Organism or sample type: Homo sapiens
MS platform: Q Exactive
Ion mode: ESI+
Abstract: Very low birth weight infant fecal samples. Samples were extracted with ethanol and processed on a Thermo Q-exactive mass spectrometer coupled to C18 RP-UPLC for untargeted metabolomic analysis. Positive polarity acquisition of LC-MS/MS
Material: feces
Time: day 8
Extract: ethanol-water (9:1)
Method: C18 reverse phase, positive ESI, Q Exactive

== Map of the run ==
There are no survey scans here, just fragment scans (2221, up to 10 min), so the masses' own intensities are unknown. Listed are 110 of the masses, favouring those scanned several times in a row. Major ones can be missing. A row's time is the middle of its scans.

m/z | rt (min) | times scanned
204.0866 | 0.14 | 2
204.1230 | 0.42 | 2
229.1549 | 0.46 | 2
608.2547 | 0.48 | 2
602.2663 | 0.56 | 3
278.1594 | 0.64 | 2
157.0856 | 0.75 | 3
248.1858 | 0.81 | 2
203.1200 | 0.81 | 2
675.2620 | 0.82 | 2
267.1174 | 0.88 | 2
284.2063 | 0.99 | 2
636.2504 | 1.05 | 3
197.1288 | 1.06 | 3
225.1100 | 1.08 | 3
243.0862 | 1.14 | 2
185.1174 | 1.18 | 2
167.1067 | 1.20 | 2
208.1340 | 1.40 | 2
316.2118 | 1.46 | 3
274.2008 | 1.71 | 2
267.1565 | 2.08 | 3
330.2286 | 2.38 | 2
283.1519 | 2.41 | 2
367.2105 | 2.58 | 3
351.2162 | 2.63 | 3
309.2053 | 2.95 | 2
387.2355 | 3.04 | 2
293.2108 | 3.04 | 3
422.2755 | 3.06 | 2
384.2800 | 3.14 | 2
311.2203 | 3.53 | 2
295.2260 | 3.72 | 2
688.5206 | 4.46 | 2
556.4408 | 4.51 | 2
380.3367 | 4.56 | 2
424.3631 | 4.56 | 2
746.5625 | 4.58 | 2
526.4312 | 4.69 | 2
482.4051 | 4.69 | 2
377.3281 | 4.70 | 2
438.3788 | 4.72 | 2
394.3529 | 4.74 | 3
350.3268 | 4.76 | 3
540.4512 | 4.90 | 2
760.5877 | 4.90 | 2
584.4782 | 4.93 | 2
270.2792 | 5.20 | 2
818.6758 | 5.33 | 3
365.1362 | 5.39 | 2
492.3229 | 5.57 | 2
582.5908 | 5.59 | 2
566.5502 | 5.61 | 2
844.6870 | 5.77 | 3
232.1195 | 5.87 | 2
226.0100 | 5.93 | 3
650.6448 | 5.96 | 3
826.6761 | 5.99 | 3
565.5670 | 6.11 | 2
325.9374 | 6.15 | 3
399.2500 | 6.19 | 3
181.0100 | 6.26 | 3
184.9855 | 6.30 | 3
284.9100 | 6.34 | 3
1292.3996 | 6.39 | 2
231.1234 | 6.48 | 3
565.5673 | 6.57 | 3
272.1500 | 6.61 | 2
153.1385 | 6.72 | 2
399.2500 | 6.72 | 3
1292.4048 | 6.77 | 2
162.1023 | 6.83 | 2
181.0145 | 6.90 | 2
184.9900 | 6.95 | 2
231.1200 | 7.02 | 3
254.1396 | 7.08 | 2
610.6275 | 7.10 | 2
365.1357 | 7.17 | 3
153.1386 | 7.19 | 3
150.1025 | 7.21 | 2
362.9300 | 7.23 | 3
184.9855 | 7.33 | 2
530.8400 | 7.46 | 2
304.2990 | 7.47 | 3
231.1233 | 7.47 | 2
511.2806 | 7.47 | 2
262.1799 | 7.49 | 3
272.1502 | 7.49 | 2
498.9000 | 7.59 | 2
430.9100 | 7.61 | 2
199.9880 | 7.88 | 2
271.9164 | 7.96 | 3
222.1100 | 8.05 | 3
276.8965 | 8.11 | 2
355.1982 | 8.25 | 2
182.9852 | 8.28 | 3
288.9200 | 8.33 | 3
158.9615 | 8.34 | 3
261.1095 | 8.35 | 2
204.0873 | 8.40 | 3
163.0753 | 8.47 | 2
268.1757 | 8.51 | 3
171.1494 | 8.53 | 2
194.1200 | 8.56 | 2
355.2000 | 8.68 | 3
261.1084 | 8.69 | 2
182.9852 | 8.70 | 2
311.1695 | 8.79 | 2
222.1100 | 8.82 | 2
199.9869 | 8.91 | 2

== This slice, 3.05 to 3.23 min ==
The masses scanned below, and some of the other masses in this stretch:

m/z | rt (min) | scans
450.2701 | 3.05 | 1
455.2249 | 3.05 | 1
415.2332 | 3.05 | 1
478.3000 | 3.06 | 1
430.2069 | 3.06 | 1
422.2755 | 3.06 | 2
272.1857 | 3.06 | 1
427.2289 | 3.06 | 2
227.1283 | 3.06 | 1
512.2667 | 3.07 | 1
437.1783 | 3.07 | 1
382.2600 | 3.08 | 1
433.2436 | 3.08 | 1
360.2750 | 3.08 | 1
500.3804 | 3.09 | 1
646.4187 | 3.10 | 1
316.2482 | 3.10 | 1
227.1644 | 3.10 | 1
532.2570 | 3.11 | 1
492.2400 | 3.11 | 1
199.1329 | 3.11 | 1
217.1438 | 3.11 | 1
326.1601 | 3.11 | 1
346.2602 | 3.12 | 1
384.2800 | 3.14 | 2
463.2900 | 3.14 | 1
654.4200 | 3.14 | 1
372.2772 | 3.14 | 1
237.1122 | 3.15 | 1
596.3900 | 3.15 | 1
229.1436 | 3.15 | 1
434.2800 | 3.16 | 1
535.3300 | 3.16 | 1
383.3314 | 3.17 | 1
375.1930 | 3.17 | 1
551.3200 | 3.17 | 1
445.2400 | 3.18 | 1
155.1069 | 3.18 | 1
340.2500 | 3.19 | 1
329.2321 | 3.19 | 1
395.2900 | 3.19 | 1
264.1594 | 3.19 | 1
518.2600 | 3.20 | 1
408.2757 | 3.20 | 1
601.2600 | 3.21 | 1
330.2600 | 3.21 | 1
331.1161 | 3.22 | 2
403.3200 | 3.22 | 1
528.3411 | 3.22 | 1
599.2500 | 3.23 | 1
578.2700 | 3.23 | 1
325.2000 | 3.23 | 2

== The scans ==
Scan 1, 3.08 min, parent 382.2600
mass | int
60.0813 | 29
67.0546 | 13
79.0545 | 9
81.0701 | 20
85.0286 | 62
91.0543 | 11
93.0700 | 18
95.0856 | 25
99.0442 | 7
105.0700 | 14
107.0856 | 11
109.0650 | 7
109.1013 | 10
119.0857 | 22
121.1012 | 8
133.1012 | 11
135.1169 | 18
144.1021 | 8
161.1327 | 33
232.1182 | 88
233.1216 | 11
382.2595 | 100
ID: Fragments are those of a acylcarnitine. Mass fits CAR 14:3;O, C21H35NO5, as [M+H]+. The places of the oxygens and of any double bond are not determined.
Fragment ions:
m/z 60.0813 C3H10N+
m/z 67.0546 C5H7+
m/z 79.0545 C6H7+
m/z 81.0701 C6H9+
m/z 85.0286 C4H5O2+
m/z 91.0543 C7H7+
m/z 93.0700 C7H9+
m/z 95.0856 C7H11+
m/z 99.0442 C5H7O2+
m/z 105.0700 C8H9+
m/z 107.0856 C8H11+
m/z 109.0650 C7H9O+
m/z 109.1013 C8H13+
m/z 119.0857 C9H11+
m/z 121.1012 C9H13+
m/z 133.1012 C10H13+
m/z 135.1169 C10H15+
m/z 144.1021 C7H14NO2+
m/z 161.1327 C12H17+
m/z 232.1182 C10H18NO5+
m/z 382.2595 C21H36NO5+ (precursor)

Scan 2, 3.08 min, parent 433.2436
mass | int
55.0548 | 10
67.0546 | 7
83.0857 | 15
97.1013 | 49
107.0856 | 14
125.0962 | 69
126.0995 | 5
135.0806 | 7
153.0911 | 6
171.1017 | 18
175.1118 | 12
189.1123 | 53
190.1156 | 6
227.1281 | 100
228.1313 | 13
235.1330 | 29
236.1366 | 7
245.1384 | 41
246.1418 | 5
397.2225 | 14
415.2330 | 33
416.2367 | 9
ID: Ion formula probably C21H37O9+.
Fragment ions:
m/z 55.0548 C4H7+
m/z 67.0546 C5H7+
m/z 83.0857 C6H11+
m/z 97.1013 C7H13+
m/z 107.0856 C8H11+
m/z 125.0962 C8H13O+
m/z 135.0806 C9H11O+
m/z 153.0911 C9H13O2+
m/z 171.1017 C9H15O3+
m/z 175.1118 C12H15O+
m/z 189.1123 C9H17O4+
m/z 227.1281 C12H19O4+
m/z 235.1330 C14H19O3+
m/z 245.1384 C12H21O5+
m/z 397.2225 C21H33O7+ (2 H2O lost)
m/z 415.2330 C21H35O8+ (H2O lost)

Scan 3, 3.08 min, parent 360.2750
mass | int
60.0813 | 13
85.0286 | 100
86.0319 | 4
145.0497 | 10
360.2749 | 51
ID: Lipid: CAR 12:0;O (C19H37NO5, [M+H]+). The places of the oxygens and of any double bond are not determined.
Fragment ions:
m/z 60.0813 C3H10N+
m/z 85.0286 C4H5O2+
m/z 145.0497 C6H9O4+
m/z 360.2749 C19H38NO5+ (precursor)

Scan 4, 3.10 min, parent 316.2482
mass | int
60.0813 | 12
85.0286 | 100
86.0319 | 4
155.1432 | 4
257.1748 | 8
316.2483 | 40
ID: CAR 10:0, C17H33NO4, [M+H]+ (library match).
Fragment ions:
m/z 60.0813 C3H10N+
m/z 85.0286 C4H5O2+
m/z 155.1432 C10H19O+
m/z 257.1748 C14H25O4+ (C3H9N lost)
m/z 316.2483 C17H34NO4+ (precursor)

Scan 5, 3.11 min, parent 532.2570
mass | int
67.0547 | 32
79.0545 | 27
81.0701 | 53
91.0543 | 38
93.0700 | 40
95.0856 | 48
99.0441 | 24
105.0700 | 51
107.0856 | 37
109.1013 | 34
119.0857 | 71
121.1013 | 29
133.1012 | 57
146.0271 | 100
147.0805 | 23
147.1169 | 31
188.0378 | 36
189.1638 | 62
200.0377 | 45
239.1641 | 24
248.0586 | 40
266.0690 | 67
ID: Ion formula probably C25H42NO9S+. Estimated probability 0.64.
Fragment ions:
m/z 67.0547 C5H7+
m/z 79.0545 C6H7+
m/z 81.0701 C6H9+
m/z 91.0543 C7H7+
m/z 93.0700 C7H9+
m/z 95.0856 C7H11+
m/z 99.0441 C5H7O2+
m/z 105.0700 C8H9+
m/z 107.0856 C8H11+
m/z 109.1013 C8H13+
m/z 119.0857 C9H11+
m/z 121.1013 C9H13+
m/z 133.1012 C10H13+
m/z 146.0271 C5H8NO2S+
m/z 147.0805 C10H11O+
m/z 147.1169 C11H15+
m/z 188.0378 C7H10NO3S+
m/z 189.1638 C14H21+
m/z 200.0377 C8H10NO3S+
m/z 239.1641 C14H23O3+
m/z 248.0586 C9H14NO5S+
m/z 266.0690 C9H16NO6S+

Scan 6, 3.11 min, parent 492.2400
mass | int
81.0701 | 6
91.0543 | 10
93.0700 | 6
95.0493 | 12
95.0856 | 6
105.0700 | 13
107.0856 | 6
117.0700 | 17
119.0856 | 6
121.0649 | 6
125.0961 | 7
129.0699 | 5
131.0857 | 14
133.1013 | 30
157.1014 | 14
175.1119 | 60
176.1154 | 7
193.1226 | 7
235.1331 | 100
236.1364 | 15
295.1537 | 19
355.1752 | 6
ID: C22H38NO11+; most likely C22H34O11 as [M+NH4]+. No structure assigned. Estimated probability 0.98.
Fragment ions:
m/z 81.0701 C6H9+
m/z 91.0543 C7H7+
m/z 93.0700 C7H9+
m/z 95.0493 C6H7O+
m/z 95.0856 C7H11+
m/z 105.0700 C8H9+
m/z 107.0856 C8H11+
m/z 117.0700 C9H9+
m/z 119.0856 C9H11+
m/z 121.0649 C8H9O+
m/z 125.0961 C8H13O+
m/z 129.0699 C10H9+
m/z 131.0857 C10H11+
m/z 133.1013 C10H13+
m/z 157.1014 C12H13+
m/z 175.1119 C12H15O+
m/z 193.1226 C12H17O2+
m/z 235.1331 C14H19O3+
m/z 295.1537 C16H23O5+
m/z 355.1752 C18H27O7+

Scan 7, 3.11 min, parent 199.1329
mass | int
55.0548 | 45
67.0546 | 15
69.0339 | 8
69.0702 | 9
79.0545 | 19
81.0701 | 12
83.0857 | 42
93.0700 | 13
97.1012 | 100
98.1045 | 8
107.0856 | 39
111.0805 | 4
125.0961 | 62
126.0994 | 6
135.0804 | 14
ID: The ion is C11H19O3+. Estimated probability 1.00.
Fragment ions:
m/z 55.0548 C4H7+
m/z 67.0546 C5H7+
m/z 69.0339 C4H5O+
m/z 69.0702 C5H9+
m/z 79.0545 C6H7+
m/z 81.0701 C6H9+
m/z 83.0857 C6H11+
m/z 93.0700 C7H9+
m/z 97.1012 C7H13+
m/z 107.0856 C8H11+ (C3H8O3 lost)
m/z 111.0805 C7H11O+ (C4H8O2 lost)
m/z 125.0961 C8H13O+ (C3H6O2 lost)
m/z 135.0804 C9H11O+

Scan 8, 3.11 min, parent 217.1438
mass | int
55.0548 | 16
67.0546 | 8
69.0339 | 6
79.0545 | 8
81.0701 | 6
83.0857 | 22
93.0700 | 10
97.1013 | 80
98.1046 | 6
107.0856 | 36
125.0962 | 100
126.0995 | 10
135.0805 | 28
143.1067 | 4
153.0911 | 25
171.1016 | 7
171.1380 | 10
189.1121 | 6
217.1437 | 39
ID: [M+H]+ of C11H20O4; best candidate, uncertain: azelaic acid monoethyl ester, CCOC(=O)CCCCCCCC(=O)O. Estimated probability 0.55.
Fragment ions:
m/z 55.0548 C4H7+
m/z 67.0546 C5H7+
m/z 69.0339 C4H5O+
m/z 79.0545 C6H7+
m/z 81.0701 C6H9+
m/z 83.0857 C6H11+
m/z 93.0700 C7H9+
m/z 97.1013 C7H13+
m/z 107.0856 C8H11+
m/z 125.0962 C8H13O+ (C3H8O3 lost)
m/z 135.0805 C9H11O+
m/z 143.1067 C8H15O2+ (C3H6O2 lost)
m/z 153.0911 C9H13O2+
m/z 171.1016 C9H15O3+ (C2H6O lost)
m/z 171.1380 C10H19O2+ (CH2O2 lost)
m/z 189.1121 C9H17O4+ (C2H4 lost)
m/z 217.1437 C11H21O4+ (precursor)
Possible structures for C11H20O4 [M+H]+ (probability):
55% azelaic acid monoethyl ester, CCOC(=O)CCCCCCCC(=O)O
3% Undecanedioic acid, O=C(O)CCCCCCCCCC(=O)O
42% none of these

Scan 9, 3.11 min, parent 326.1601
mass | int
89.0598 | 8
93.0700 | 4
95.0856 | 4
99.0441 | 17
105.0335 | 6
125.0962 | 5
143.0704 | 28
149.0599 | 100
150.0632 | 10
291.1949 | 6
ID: C16H24NO6+; most likely C16H20O6 as [M+NH4]+. No structure assigned. Estimated probability 0.95. Class: Benzene and substituted derivatives.
Fragment ions:
m/z 89.0598 C4H9O2+
m/z 93.0700 C7H9+
m/z 95.0856 C7H11+
m/z 99.0441 C5H7O2+
m/z 105.0335 C7H5O+
m/z 125.0962 C8H13O+
m/z 143.0704 C7H11O3+
m/z 149.0599 C9H9O2+
Possible structures for C16H20O6 [M+NH4]+ (probability):
20% CC(=O)CCC(=O)OCCOCCOC(=O)c1ccccc1 (in silico)
80% none of these

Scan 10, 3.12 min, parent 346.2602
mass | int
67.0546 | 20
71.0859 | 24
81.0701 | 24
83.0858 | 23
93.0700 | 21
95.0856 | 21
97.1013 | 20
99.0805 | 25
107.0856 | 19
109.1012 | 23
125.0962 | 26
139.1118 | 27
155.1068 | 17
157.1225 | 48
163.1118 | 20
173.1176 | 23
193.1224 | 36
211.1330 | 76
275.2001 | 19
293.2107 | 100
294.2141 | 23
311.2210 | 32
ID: C18H36NO5+; most likely C18H32O5 as [M+NH4]+. No structure assigned. Estimated probability 0.94.
Fragment ions:
m/z 67.0546 C5H7+
m/z 71.0859 C5H11+
m/z 81.0701 C6H9+
m/z 83.0858 C6H11+
m/z 93.0700 C7H9+
m/z 95.0856 C7H11+
m/z 97.1013 C7H13+
m/z 99.0805 C6H11O+
m/z 107.0856 C8H11+
m/z 109.1012 C8H13+
m/z 125.0962 C8H13O+
m/z 139.1118 C9H15O+
m/z 155.1068 C9H15O2+
m/z 157.1225 C9H17O2+
m/z 163.1118 C11H15O+
m/z 173.1176 C9H17O3+
m/z 275.2001 C18H27O2+
m/z 293.2107 C18H29O3+ (2 H2O + NH3 lost)
m/z 311.2210 C18H31O4+ (H2O + NH3 lost)

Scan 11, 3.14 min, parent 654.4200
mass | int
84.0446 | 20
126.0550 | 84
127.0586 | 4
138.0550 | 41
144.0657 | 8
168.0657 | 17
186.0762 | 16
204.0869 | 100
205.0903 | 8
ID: The ion is C35H60NO10+. Estimated probability 0.94.
Fragment ions:
m/z 84.0446 C4H6NO+
m/z 126.0550 C6H8NO2+
m/z 138.0550 C7H8NO2+
m/z 144.0657 C6H10NO3+
m/z 168.0657 C8H10NO3+
m/z 186.0762 C8H12NO4+
m/z 204.0869 C8H14NO5+

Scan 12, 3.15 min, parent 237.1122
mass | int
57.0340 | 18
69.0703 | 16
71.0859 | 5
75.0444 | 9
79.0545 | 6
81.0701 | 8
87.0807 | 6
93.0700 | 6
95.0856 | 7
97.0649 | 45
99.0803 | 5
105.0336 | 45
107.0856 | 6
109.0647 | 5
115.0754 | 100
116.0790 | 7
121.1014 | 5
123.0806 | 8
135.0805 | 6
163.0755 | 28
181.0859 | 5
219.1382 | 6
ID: C13H17O4+; most likely C13H16O4 as [M+H]+. No structure assigned. Estimated probability 0.91.
Fragment ions:
m/z 57.0340 C3H5O+
m/z 69.0703 C5H9+
m/z 71.0859 C5H11+
m/z 75.0444 C3H7O2+
m/z 79.0545 C6H7+
m/z 81.0701 C6H9+
m/z 87.0807 C5H11O+
m/z 93.0700 C7H9+
m/z 95.0856 C7H11+
m/z 97.0649 C6H9O+
m/z 99.0803 C6H11O+
m/z 105.0336 C7H5O+
m/z 107.0856 C8H11+
m/z 109.0647 C7H9O+
m/z 115.0754 C6H11O2+
m/z 121.1014 C9H13+
m/z 123.0806 C8H11O+
m/z 135.0805 C9H11O+
m/z 163.0755 C10H11O2+ (C3H6O2 lost)
m/z 181.0859 C10H13O3+ (C3H4O lost)

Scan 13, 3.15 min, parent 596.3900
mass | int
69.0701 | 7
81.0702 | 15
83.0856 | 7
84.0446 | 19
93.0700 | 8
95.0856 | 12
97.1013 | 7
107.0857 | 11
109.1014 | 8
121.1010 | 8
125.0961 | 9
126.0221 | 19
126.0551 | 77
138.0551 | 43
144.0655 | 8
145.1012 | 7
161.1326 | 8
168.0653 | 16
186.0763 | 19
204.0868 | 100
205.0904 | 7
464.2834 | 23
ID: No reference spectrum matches. Tentative formulas, best first: C29H59NO9P+ 0.29. Fragments with one fitting formula: 161.1326 C12H17+, 145.1012 C11H13+, 144.0655 C6H10NO3+, 121.1010 C9H13+, 109.1014 C8H13+, 107.0857 C8H11+, 97.1013 C7H13+, 95.0856 C7H11+, 93.0700 C7H9+, 84.0446 C4H6NO+, 83.0856 C6H11+, 81.0702 C6H9+, 69.0701 C5H9+.

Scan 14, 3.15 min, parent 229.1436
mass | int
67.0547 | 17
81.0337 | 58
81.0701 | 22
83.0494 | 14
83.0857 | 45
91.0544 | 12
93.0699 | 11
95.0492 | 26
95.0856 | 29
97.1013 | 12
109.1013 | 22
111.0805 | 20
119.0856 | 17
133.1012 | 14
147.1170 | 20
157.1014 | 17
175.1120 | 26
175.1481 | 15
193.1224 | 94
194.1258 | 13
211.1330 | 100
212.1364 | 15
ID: The ion is C12H21O4+. Estimated probability 1.00.
Fragment ions:
m/z 67.0547 C5H7+
m/z 81.0337 C5H5O+
m/z 81.0701 C6H9+
m/z 83.0494 C5H7O+
m/z 83.0857 C6H11+
m/z 91.0544 C7H7+
m/z 93.0699 C7H9+
m/z 95.0492 C6H7O+
m/z 95.0856 C7H11+
m/z 97.1013 C7H13+
m/z 109.1013 C8H13+
m/z 111.0805 C7H11O+
m/z 119.0856 C9H11+
m/z 133.1012 C10H13+
m/z 147.1170 C11H15+
m/z 157.1014 C12H13+
m/z 175.1120 C12H15O+ (3 H2O lost)
m/z 193.1224 C12H17O2+ (2 H2O lost)
m/z 211.1330 C12H19O3+ (H2O lost)

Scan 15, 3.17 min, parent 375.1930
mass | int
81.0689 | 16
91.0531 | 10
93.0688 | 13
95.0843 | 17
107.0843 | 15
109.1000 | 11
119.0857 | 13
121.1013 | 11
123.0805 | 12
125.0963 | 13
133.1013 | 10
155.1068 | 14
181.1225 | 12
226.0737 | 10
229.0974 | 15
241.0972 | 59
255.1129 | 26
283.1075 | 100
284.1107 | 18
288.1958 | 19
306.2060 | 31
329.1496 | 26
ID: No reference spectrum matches. No confident formula. Losses from the precursor: C2H6O to 329.1496. Fragments with one fitting formula: 133.1013 C10H13+, 121.1013 C9H13+, 119.0857 C9H11+.

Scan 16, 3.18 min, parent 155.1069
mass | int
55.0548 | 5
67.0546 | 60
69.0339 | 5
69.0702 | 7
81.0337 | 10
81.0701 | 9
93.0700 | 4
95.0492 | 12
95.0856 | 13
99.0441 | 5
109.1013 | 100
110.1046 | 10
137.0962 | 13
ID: The ion is C9H15O2+. Estimated probability 1.00.
Fragment ions:
m/z 55.0548 C4H7+
m/z 67.0546 C5H7+ (C4H8O2 lost)
m/z 69.0339 C4H5O+ (C5H10O lost)
m/z 69.0702 C5H9+ (C4H6O2 lost)
m/z 81.0337 C5H5O+ (C4H10O lost)
m/z 81.0701 C6H9+ (C3H6O2 lost)
m/z 93.0700 C7H9+ (C2H6O2 lost)
m/z 95.0492 C6H7O+ (C3H8O lost)
m/z 95.0856 C7H11+ (C2H4O2 lost)
m/z 99.0441 C5H7O2+ (C4H8 lost)
m/z 109.1013 C8H13+ (CH2O2 lost)
m/z 137.0962 C9H13O+ (H2O lost)

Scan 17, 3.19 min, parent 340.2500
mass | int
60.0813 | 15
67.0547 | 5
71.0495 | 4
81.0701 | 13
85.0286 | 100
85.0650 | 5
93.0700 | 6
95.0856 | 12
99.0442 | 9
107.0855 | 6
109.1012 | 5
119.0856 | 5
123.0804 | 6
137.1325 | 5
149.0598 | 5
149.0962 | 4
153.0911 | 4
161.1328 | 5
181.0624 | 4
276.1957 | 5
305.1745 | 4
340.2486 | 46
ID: Level 3: CAR 12:2 | C19H33NO4 | [M+H]+.
Fragment ions:
m/z 60.0813 C3H10N+
m/z 67.0547 C5H7+
m/z 71.0495 C4H7O+
m/z 81.0701 C6H9+
m/z 85.0286 C4H5O2+
m/z 85.0650 C5H9O+
m/z 93.0700 C7H9+
m/z 95.0856 C7H11+
m/z 99.0442 C5H7O2+
m/z 107.0855 C8H11+
m/z 109.1012 C8H13+
m/z 119.0856 C9H11+
m/z 123.0804 C8H11O+
m/z 137.1325 C10H17+
m/z 149.0598 C9H9O2+
m/z 149.0962 C10H13O+
m/z 153.0911 C9H13O2+
m/z 161.1328 C12H17+
m/z 276.1957 C17H26NO2+
m/z 340.2486 C19H34NO4+ (precursor)

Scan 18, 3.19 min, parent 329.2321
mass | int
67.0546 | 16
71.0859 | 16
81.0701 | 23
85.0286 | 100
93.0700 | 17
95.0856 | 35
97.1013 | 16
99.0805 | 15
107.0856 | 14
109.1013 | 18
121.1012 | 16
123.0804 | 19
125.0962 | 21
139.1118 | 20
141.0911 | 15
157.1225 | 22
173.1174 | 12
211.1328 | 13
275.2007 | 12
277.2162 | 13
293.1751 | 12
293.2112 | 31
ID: Elutes with scan 10, and together they fit one molecule, C18H32O5, as [M+NH4]+ there and [M+H]+ here. The ion is then C18H33O5+.
Fragment ions:
m/z 67.0546 C5H7+
m/z 71.0859 C5H11+
m/z 81.0701 C6H9+
m/z 85.0286 C4H5O2+
m/z 93.0700 C7H9+
m/z 95.0856 C7H11+
m/z 97.1013 C7H13+
m/z 99.0805 C6H11O+
m/z 107.0856 C8H11+
m/z 109.1013 C8H13+
m/z 121.1012 C9H13+
m/z 123.0804 C8H11O+
m/z 125.0962 C8H13O+
m/z 139.1118 C9H15O+
m/z 141.0911 C8H13O2+
m/z 157.1225 C9H17O2+
m/z 173.1174 C9H17O3+
m/z 211.1328 C12H19O3+
m/z 275.2007 C18H27O2+ (3 H2O lost)
m/z 293.2112 C18H29O3+ (2 H2O lost)

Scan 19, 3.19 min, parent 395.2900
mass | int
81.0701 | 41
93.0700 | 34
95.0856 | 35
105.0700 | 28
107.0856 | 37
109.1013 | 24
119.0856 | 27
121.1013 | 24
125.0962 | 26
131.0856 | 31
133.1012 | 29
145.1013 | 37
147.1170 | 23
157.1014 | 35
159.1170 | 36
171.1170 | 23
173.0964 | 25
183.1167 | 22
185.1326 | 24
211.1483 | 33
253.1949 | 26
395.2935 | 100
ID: C22H39N2O4+ fits the precursor's mass; [M+H]+ of C22H38N2O4. Structure not assigned.
Fragment ions:
m/z 81.0701 C6H9+
m/z 93.0700 C7H9+
m/z 95.0856 C7H11+
m/z 105.0700 C8H9+
m/z 107.0856 C8H11+
m/z 109.1013 C8H13+
m/z 119.0856 C9H11+
m/z 121.1013 C9H13+
m/z 125.0962 C8H13O+
m/z 131.0856 C10H11+
m/z 133.1012 C10H13+
m/z 145.1013 C11H13+
m/z 147.1170 C11H15+
m/z 157.1014 C12H13+
m/z 159.1170 C12H15+
m/z 171.1170 C13H15+
m/z 173.0964 C12H13O+
m/z 183.1167 C14H15+
m/z 185.1326 C14H17+
m/z 211.1483 C16H19+
m/z 253.1949 C19H25+
m/z 395.2935 C22H39N2O4+ (precursor)

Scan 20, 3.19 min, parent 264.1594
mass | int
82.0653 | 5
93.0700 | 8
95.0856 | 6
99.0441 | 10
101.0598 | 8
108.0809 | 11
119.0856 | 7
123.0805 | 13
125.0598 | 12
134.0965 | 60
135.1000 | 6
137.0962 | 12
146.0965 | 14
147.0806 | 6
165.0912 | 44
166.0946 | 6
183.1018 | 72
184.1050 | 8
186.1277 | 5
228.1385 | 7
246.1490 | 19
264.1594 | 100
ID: The ion is C15H22NO3+. Estimated probability 0.99.
Fragment ions:
m/z 82.0653 C5H8N+
m/z 93.0700 C7H9+
m/z 95.0856 C7H11+
m/z 99.0441 C5H7O2+
m/z 101.0598 C5H9O2+
m/z 108.0809 C7H10N+
m/z 119.0856 C9H11+
m/z 123.0805 C8H11O+
m/z 125.0598 C7H9O2+
m/z 134.0965 C9H12N+
m/z 137.0962 C9H13O+
m/z 146.0965 C10H12N+
m/z 147.0806 C10H11O+
m/z 165.0912 C10H13O2+ (C5H9NO lost)
m/z 183.1018 C10H15O3+ (C5H7N lost)
m/z 186.1277 C13H16N+ (C2H6O3 lost)
m/z 228.1385 C15H18NO+ (2 H2O lost)
m/z 246.1490 C15H20NO2+ (H2O lost)
m/z 264.1594 C15H22NO3+ (precursor)

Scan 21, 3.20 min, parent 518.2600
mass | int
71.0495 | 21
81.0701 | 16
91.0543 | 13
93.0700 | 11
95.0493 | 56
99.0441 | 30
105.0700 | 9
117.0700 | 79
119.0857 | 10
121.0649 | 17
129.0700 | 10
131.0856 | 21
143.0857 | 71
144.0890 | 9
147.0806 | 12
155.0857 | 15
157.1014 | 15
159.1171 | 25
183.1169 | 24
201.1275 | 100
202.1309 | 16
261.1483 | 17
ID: C24H40NO11+; most likely C24H36O11 as [M+NH4]+. No structure assigned. Estimated probability 0.96.
Fragment ions:
m/z 71.0495 C4H7O+
m/z 81.0701 C6H9+
m/z 91.0543 C7H7+
m/z 93.0700 C7H9+
m/z 95.0493 C6H7O+
m/z 99.0441 C5H7O2+
m/z 105.0700 C8H9+
m/z 117.0700 C9H9+
m/z 119.0857 C9H11+
m/z 121.0649 C8H9O+
m/z 129.0700 C10H9+
m/z 131.0856 C10H11+
m/z 143.0857 C11H11+
m/z 147.0806 C10H11O+
m/z 155.0857 C12H11+
m/z 157.1014 C12H13+
m/z 159.1171 C12H15+
m/z 183.1169 C14H15+
m/z 201.1275 C14H17O+
m/z 261.1483 C16H21O3+

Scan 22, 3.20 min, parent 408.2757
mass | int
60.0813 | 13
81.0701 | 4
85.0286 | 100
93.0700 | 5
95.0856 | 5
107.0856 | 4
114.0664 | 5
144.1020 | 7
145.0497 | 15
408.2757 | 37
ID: Lipid: CAR 16:4;O (C23H37NO5, [M+H]+).
Fragment ions:
m/z 60.0813 C3H10N+
m/z 81.0701 C6H9+
m/z 85.0286 C4H5O2+
m/z 93.0700 C7H9+
m/z 95.0856 C7H11+
m/z 107.0856 C8H11+
m/z 144.1020 C7H14NO2+
m/z 145.0497 C6H9O4+
m/z 408.2757 C23H38NO5+ (precursor)

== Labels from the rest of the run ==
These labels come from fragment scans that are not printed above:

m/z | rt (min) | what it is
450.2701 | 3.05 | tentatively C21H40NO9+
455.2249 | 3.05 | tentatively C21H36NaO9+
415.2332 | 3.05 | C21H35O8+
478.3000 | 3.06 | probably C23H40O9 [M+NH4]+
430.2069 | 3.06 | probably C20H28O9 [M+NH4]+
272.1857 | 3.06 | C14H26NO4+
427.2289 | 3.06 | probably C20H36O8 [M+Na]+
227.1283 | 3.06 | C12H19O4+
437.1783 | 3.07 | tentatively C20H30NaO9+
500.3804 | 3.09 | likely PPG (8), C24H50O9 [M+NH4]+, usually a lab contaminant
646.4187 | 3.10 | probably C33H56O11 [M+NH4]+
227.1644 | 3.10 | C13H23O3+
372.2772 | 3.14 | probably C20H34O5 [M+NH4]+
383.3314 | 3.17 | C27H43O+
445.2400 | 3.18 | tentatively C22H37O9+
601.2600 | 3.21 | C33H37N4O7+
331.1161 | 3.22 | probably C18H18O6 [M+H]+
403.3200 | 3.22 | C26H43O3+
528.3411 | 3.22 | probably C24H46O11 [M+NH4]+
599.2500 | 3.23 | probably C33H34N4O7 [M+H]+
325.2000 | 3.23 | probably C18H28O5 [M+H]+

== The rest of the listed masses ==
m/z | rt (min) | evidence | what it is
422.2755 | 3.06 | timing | probably [M+NH4]+ of the molecule that gives 427.2289 (C20H36O8)
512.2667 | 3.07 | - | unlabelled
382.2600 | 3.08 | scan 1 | CAR 14:3;O, C21H35NO5 [M+H]+
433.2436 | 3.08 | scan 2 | tentatively C21H37O9+
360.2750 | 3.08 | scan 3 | CAR 12:0;O, C19H37NO5 [M+H]+
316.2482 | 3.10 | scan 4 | putatively CAR 10:0, C17H33NO4 [M+H]+
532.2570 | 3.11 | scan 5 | tentatively C25H42NO9S+
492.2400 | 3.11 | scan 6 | probably C22H34O11 [M+NH4]+
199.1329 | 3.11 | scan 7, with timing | probably [M+H-H2O]+ of the molecule that gives 217.1438 (tentatively azelaic acid monoethyl ester)
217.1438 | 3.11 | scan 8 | tentatively azelaic acid monoethyl ester, C11H20O4 [M+H]+
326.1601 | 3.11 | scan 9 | probably C16H20O6 [M+NH4]+
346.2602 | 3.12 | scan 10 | probably C18H32O5 [M+NH4]+
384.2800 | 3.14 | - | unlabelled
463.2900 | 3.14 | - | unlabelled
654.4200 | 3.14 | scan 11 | C35H60NO10+
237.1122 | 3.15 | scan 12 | probably C13H16O4 [M+H]+
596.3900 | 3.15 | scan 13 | unlabelled
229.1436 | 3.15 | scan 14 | C12H21O4+
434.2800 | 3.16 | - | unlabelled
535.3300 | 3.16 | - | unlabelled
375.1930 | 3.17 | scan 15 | unlabelled
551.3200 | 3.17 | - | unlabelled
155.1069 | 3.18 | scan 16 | C9H15O2+
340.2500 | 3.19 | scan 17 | CAR 12:2, C19H33NO4 [M+H]+
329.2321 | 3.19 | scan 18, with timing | probably [M+H]+ of the molecule that gives 346.2602 (C18H32O5)
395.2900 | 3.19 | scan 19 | probably C22H38N2O4 [M+H]+
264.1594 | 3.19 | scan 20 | C15H22NO3+
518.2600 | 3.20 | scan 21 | probably C24H36O11 [M+NH4]+
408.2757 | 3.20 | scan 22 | CAR 16:4;O, C23H37NO5 [M+H]+
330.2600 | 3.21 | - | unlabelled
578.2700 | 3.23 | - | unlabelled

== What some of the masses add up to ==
- At 3.06 min, 2 masses probably come from one molecule, C20H36O8: 427.2289 [M+Na]+ and 422.2755 [M+NH4]+.
- At 3.11 min, 2 masses probably come from one molecule, tentatively azelaic acid monoethyl ester (C11H20O4): 217.1438 [M+H]+ and 199.1329 [M+H-H2O]+.
- At 3.12 min, 2 masses probably come from one molecule, C18H32O5: 346.2602 [M+NH4]+ and 329.2321 [M+H]+.